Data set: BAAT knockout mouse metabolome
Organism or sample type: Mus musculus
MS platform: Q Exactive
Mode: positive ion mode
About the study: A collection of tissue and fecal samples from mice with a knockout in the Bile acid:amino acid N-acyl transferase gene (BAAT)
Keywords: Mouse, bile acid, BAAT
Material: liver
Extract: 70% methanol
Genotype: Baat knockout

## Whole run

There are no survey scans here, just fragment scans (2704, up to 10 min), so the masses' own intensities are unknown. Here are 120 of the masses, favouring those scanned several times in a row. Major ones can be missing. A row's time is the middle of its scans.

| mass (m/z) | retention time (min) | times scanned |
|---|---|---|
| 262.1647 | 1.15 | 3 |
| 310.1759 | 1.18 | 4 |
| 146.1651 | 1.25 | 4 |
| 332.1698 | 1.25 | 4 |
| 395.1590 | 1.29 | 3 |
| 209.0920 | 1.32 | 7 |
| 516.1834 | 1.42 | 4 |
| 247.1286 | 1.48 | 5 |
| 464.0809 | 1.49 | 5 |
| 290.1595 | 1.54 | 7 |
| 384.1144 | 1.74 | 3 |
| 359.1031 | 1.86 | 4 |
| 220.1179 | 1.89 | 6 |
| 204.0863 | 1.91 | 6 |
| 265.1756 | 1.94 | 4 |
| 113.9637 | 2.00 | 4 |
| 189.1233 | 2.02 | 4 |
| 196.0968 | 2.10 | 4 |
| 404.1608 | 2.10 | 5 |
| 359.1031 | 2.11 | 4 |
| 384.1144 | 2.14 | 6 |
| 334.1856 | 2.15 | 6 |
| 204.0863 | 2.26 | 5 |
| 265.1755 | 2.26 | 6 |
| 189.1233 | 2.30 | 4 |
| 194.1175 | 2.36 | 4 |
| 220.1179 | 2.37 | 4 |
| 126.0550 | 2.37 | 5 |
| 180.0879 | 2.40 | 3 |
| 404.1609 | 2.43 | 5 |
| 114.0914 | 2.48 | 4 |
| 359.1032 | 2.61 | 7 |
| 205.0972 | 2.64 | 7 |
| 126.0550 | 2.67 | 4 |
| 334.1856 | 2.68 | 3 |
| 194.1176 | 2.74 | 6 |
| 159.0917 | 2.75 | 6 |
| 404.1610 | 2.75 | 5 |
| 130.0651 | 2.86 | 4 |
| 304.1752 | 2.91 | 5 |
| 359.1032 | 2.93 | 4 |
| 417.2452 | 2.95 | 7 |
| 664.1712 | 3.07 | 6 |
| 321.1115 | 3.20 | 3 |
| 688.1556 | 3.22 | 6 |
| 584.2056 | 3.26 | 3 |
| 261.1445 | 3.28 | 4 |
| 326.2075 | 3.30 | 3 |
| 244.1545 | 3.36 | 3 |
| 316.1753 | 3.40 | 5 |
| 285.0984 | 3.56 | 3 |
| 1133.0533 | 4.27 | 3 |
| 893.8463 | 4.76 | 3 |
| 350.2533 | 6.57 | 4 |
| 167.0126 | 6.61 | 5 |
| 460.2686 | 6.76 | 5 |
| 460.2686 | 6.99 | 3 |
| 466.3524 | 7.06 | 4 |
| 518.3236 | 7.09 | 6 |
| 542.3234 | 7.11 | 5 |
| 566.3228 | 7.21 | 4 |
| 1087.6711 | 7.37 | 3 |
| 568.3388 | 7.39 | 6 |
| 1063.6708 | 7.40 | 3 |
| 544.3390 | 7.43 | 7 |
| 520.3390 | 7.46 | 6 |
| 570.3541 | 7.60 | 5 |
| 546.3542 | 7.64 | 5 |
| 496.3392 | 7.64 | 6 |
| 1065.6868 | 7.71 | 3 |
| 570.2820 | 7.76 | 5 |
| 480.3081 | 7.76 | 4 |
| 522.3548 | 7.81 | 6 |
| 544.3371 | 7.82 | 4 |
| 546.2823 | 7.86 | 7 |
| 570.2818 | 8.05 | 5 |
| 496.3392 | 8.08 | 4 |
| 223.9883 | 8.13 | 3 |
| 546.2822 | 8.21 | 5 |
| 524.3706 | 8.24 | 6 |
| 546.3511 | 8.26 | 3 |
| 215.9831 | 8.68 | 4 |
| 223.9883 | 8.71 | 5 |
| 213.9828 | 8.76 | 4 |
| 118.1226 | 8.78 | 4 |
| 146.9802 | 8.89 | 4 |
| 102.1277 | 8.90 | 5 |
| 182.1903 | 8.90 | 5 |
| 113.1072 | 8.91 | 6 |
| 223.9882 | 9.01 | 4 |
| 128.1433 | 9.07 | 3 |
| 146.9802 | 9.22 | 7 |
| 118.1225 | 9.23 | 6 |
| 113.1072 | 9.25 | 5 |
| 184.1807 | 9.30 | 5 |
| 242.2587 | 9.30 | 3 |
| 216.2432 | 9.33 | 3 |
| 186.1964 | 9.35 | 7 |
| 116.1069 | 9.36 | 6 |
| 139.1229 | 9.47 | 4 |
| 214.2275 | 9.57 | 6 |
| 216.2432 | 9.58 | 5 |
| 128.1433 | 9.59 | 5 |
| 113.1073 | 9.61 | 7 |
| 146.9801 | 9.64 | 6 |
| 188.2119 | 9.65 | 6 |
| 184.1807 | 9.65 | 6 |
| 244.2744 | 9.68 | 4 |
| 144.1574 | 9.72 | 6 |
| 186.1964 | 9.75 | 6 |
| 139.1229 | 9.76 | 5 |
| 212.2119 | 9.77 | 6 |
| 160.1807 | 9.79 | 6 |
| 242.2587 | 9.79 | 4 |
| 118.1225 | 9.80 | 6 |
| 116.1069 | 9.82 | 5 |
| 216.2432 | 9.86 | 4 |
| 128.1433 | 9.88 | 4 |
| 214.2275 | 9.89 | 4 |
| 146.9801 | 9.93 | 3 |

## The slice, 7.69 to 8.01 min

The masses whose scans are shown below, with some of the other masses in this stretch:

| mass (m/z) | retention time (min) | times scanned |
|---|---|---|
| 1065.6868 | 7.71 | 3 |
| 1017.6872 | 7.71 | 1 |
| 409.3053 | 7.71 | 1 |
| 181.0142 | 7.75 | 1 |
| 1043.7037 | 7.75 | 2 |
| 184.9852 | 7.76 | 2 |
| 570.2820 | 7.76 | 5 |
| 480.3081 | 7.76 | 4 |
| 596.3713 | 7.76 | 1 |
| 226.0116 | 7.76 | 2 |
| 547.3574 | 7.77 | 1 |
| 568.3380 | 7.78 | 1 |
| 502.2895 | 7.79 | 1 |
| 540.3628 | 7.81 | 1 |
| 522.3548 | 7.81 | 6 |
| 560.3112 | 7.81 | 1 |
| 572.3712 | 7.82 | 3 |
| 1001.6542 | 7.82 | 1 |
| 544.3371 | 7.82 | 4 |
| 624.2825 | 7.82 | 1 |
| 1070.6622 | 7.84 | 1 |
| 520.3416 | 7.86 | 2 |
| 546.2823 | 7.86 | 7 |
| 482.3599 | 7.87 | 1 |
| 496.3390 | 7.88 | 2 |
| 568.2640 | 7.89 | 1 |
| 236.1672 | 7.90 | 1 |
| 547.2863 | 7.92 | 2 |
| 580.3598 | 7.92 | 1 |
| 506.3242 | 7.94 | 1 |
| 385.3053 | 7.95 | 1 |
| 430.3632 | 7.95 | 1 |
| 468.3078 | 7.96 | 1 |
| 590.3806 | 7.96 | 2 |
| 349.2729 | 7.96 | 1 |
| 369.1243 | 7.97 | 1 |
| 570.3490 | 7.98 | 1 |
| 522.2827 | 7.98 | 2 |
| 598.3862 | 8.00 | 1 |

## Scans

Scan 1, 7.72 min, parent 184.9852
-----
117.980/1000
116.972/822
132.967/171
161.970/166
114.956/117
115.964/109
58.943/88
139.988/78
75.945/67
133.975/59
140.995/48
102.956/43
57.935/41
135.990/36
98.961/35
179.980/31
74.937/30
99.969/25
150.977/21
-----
Reads as inorganic or metal-containing ion. (p = 0.80)

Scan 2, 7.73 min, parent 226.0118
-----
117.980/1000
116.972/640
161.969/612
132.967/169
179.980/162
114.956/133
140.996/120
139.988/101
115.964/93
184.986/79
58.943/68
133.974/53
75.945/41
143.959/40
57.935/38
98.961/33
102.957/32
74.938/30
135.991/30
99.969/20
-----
Reads as inorganic or metal-containing ion. (p = 0.80)

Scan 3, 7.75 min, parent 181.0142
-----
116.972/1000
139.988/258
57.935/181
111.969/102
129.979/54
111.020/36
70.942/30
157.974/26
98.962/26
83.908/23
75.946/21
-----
Reads as inorganic or metal-containing ion. (p = 0.80)

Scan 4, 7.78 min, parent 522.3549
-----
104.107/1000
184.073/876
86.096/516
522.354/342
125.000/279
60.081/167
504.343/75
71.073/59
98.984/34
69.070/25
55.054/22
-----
[M+H]+ of LPC 18:1, C26H52NO7P (rule-based lipid annotation).

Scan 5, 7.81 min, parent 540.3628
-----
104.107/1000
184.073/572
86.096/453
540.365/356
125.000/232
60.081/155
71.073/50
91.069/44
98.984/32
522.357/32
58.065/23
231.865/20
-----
C26H55NO8P+; most likely C26H54NO8P as [M+H]+. No structure assigned. (p = 0.95) Class: Glycerophospholipids.

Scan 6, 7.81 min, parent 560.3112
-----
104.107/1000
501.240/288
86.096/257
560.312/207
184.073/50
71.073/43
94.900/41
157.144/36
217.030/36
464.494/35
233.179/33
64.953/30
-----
Comes out with scan 4, and the two masses fit one molecule, C26H52NO7P, as [M+H]+ there and [M+K]+ here. Neutral losses: C3H9N to 501.240. Likely the lipid LPC 18:1 (C26H52NO7P, [M+K]+). (p = 0.88)

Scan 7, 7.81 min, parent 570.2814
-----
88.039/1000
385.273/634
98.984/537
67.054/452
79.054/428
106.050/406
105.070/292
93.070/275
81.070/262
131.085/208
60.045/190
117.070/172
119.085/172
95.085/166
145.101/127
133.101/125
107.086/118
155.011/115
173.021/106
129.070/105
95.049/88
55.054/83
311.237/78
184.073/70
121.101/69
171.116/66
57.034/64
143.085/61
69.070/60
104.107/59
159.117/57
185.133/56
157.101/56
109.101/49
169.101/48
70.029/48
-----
Likely the lipid LPS 22:6 (C28H44NO9P, [M+H]+). (p = 0.82)

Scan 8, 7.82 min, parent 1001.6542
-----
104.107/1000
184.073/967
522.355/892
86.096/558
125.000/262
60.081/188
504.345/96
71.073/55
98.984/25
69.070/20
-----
By mass alone: 104.107 C5H14NO+, 86.096 C5H12N+, 60.081 C3H10N+. Often a marker: 104.107 (choline); isomers are possible.

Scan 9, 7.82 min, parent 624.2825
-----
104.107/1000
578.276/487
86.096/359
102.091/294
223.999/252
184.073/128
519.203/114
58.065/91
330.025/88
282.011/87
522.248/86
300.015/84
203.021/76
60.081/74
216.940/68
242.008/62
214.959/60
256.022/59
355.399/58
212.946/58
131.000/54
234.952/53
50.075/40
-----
Neutral losses: CH2O2 to 578.276. By mass alone: 104.107 C5H14NO+, 102.091 C5H12NO+, 86.096 C5H12N+, 60.081 C3H10N+, 58.065 C3H8N+. Often a marker: 104.107 (choline); isomers are possible.

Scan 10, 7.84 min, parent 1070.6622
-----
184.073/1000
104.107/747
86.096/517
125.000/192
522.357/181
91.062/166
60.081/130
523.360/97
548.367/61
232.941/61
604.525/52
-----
By mass alone: 104.107 C5H14NO+, 86.096 C5H12N+, 60.081 C3H10N+. Often a marker: 104.107 (choline); isomers are possible.

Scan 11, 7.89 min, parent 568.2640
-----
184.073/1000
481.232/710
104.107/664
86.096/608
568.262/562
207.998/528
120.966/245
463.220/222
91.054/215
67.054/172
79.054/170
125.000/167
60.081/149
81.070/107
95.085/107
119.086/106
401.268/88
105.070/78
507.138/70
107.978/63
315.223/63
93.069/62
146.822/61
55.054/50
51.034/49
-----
Ion formula probably C26H44NNaO9P+. (p = 0.82) Class: Glycerophospholipids.

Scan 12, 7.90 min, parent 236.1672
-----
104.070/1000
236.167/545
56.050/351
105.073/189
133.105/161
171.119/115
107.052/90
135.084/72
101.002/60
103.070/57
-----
By mass alone: 104.070 C4H10NO2+. Candidate ion formulas, none certain: C11H26NO2S+, score 0.74. Top candidate: [M+H]+ of C11H25NO2S.

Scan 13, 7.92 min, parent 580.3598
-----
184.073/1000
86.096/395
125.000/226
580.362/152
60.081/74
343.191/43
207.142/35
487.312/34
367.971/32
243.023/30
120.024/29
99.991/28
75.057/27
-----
C28H55NO9P+; most likely C28H54NO9P as [M+H]+. No structure assigned. (p = 0.93) Class: Glycerophospholipids.

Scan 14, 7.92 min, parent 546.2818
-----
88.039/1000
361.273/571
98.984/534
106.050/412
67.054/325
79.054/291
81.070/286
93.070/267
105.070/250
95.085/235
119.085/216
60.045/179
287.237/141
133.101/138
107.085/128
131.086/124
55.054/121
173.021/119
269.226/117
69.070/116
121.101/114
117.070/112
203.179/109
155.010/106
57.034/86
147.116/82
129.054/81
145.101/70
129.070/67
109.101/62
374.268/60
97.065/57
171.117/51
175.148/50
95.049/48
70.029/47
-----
A weak lead: LPS 20:4, C26H44NO9P, [M+H]+. (p = 0.59)

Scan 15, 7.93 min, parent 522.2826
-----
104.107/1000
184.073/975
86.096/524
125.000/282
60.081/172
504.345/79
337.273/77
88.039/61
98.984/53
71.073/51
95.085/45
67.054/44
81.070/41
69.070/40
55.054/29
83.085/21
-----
Likely the lipid LPS 18:2 (C24H44NO9P, [M+H]+). A better scan would help confirm this. (p = 0.77)

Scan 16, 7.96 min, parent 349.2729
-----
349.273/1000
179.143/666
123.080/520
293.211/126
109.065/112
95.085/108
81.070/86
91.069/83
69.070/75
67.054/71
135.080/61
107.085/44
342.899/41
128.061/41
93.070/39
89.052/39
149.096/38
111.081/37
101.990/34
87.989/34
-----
Neutral losses: C4H8 to 293.211. C22H37O3+; most likely C22H36O3 as [M+H]+. No structure assigned. (p = 0.79).
Ranked candidates for C22H36O3 [M+H]+:
0.38 12,15-Epoxy-13,14-dimethyleicosa-10,12,14-trienoic acid, CCCCCc1oc(C=CCCCCCCCCC(=O)O)c(C)c1C
0.62 none of these

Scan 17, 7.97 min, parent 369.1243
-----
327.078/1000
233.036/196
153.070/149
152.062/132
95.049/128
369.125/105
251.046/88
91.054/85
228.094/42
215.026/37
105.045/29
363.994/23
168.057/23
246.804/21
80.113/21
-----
Neutral losses: C3H6 to 327.078. Tentatively diphenyl (4-propan-2-ylphenyl) phosphate, CC(C)c1ccc(OP(=O)(Oc2ccccc2)Oc2ccccc2)cc1 or a related isomer (C21H21O4P, [M+H]+). (p = 0.51) Class: Organic phosphoric acids and derivatives.

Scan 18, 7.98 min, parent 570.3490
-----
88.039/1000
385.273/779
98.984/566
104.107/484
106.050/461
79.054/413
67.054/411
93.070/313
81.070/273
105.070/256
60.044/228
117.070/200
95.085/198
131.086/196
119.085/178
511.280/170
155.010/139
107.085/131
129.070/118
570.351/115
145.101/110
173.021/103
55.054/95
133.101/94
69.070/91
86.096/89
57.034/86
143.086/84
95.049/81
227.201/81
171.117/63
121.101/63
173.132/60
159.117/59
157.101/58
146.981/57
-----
By mass alone: 106.050 C3H8NO3+, 104.107 C5H14NO+, 88.039 C3H6NO2+, 79.054 C6H7+, 67.054 C5H7+. Often a marker: 104.107 (choline); isomers are possible.

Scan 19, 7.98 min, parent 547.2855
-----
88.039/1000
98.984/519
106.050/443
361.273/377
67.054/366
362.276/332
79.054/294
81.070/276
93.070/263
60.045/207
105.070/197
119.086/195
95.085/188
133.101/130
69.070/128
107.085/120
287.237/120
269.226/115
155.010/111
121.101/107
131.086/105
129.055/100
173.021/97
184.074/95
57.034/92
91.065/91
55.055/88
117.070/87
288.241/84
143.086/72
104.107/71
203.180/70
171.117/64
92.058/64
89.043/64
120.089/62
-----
A weak lead: LPS 20:4, C26H44NO9P, [M+H]+. What was isolated is the M+1 isotope of that ion. (p = 0.63)

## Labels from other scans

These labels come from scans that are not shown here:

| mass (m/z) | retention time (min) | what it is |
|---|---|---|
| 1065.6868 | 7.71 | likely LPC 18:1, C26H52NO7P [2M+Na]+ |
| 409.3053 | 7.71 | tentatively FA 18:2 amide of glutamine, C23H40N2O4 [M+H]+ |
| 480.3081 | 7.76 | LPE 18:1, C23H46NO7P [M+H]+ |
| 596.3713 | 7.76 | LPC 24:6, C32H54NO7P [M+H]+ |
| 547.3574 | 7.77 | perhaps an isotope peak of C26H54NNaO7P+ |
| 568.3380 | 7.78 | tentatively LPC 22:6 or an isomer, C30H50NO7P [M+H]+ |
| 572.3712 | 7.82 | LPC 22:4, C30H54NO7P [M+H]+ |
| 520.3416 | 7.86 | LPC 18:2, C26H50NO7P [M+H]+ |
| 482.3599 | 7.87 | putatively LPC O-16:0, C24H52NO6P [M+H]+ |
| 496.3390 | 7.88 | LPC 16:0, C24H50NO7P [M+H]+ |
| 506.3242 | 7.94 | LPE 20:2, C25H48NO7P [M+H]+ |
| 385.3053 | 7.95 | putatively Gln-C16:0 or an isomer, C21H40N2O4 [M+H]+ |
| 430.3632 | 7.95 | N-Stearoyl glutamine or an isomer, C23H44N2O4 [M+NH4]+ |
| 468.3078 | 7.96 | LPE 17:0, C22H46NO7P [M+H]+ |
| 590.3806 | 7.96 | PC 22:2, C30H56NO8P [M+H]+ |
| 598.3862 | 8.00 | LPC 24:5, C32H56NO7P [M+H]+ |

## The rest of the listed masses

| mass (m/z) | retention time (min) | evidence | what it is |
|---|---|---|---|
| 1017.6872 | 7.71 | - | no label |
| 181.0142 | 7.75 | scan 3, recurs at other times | probably an inorganic or metal-containing ion (perhaps background, or a peak's tail) |
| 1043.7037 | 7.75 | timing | probably [2M+H]+ of the molecule that gives 522.3548 (LPC 18:1) |
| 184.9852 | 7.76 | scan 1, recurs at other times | probably an inorganic or metal-containing ion (perhaps background, or a peak's tail) |
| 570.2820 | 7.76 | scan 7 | likely LPS 22:6, C28H44NO9P [M+H]+ |
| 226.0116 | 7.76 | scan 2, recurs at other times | probably an inorganic or metal-containing ion (perhaps background, or a peak's tail) |
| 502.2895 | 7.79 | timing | probably [M+Na]+ of the molecule that gives 480.3081 (LPE 18:1) |
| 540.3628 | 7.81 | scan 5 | probably C26H54NO8P [M+H]+ |
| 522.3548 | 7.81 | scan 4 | LPC 18:1, C26H52NO7P [M+H]+ |
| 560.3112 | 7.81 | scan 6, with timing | probably [M+K]+ of the molecule that gives 522.3548 (LPC 18:1) |
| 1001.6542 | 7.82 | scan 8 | no label |
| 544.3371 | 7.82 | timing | probably [M+Na]+ of the molecule that gives 522.3548 (LPC 18:1) |
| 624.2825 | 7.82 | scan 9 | no label |
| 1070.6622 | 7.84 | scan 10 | no label |
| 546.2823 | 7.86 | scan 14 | tentatively LPS 20:4, C26H44NO9P [M+H]+ |
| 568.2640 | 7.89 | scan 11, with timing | probably [M+Na]+ of the molecule that gives 546.2823 (tentatively LPS 20:4) |
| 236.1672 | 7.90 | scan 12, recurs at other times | no label (perhaps background, or a peak's tail) |
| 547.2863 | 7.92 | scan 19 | perhaps an isotope peak of C26H45NO9P+ |
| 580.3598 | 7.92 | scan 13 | probably C28H54NO9P [M+H]+ |
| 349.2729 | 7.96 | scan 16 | probably C22H36O3 [M+H]+ |
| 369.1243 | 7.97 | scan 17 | tentatively diphenyl (4-propan-2-ylphenyl) phosphate or an isomer, C21H21O4P [M+H]+, usually a lab contaminant |
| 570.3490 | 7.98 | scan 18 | no label |
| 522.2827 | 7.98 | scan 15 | likely LPS 18:2, C24H44NO9P [M+H]+ |

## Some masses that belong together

- At 7.76 min, 2 masses probably come from one molecule, LPE 18:1 (C23H46NO7P): 480.3081 [M+H]+ and 502.2895 [M+Na]+.
- At 7.81 min, 4 masses probably come from one molecule, LPC 18:1 (C26H52NO7P): 522.3548 [M+H]+, 544.3371 [M+Na]+, 560.3112 [M+K]+ and 1043.7037 [2M+H]+.
- At 7.86 min, 2 masses probably come from one molecule, tentatively LPS 20:4 (C26H44NO9P): 546.2823 [M+H]+ and 568.2640 [M+Na]+.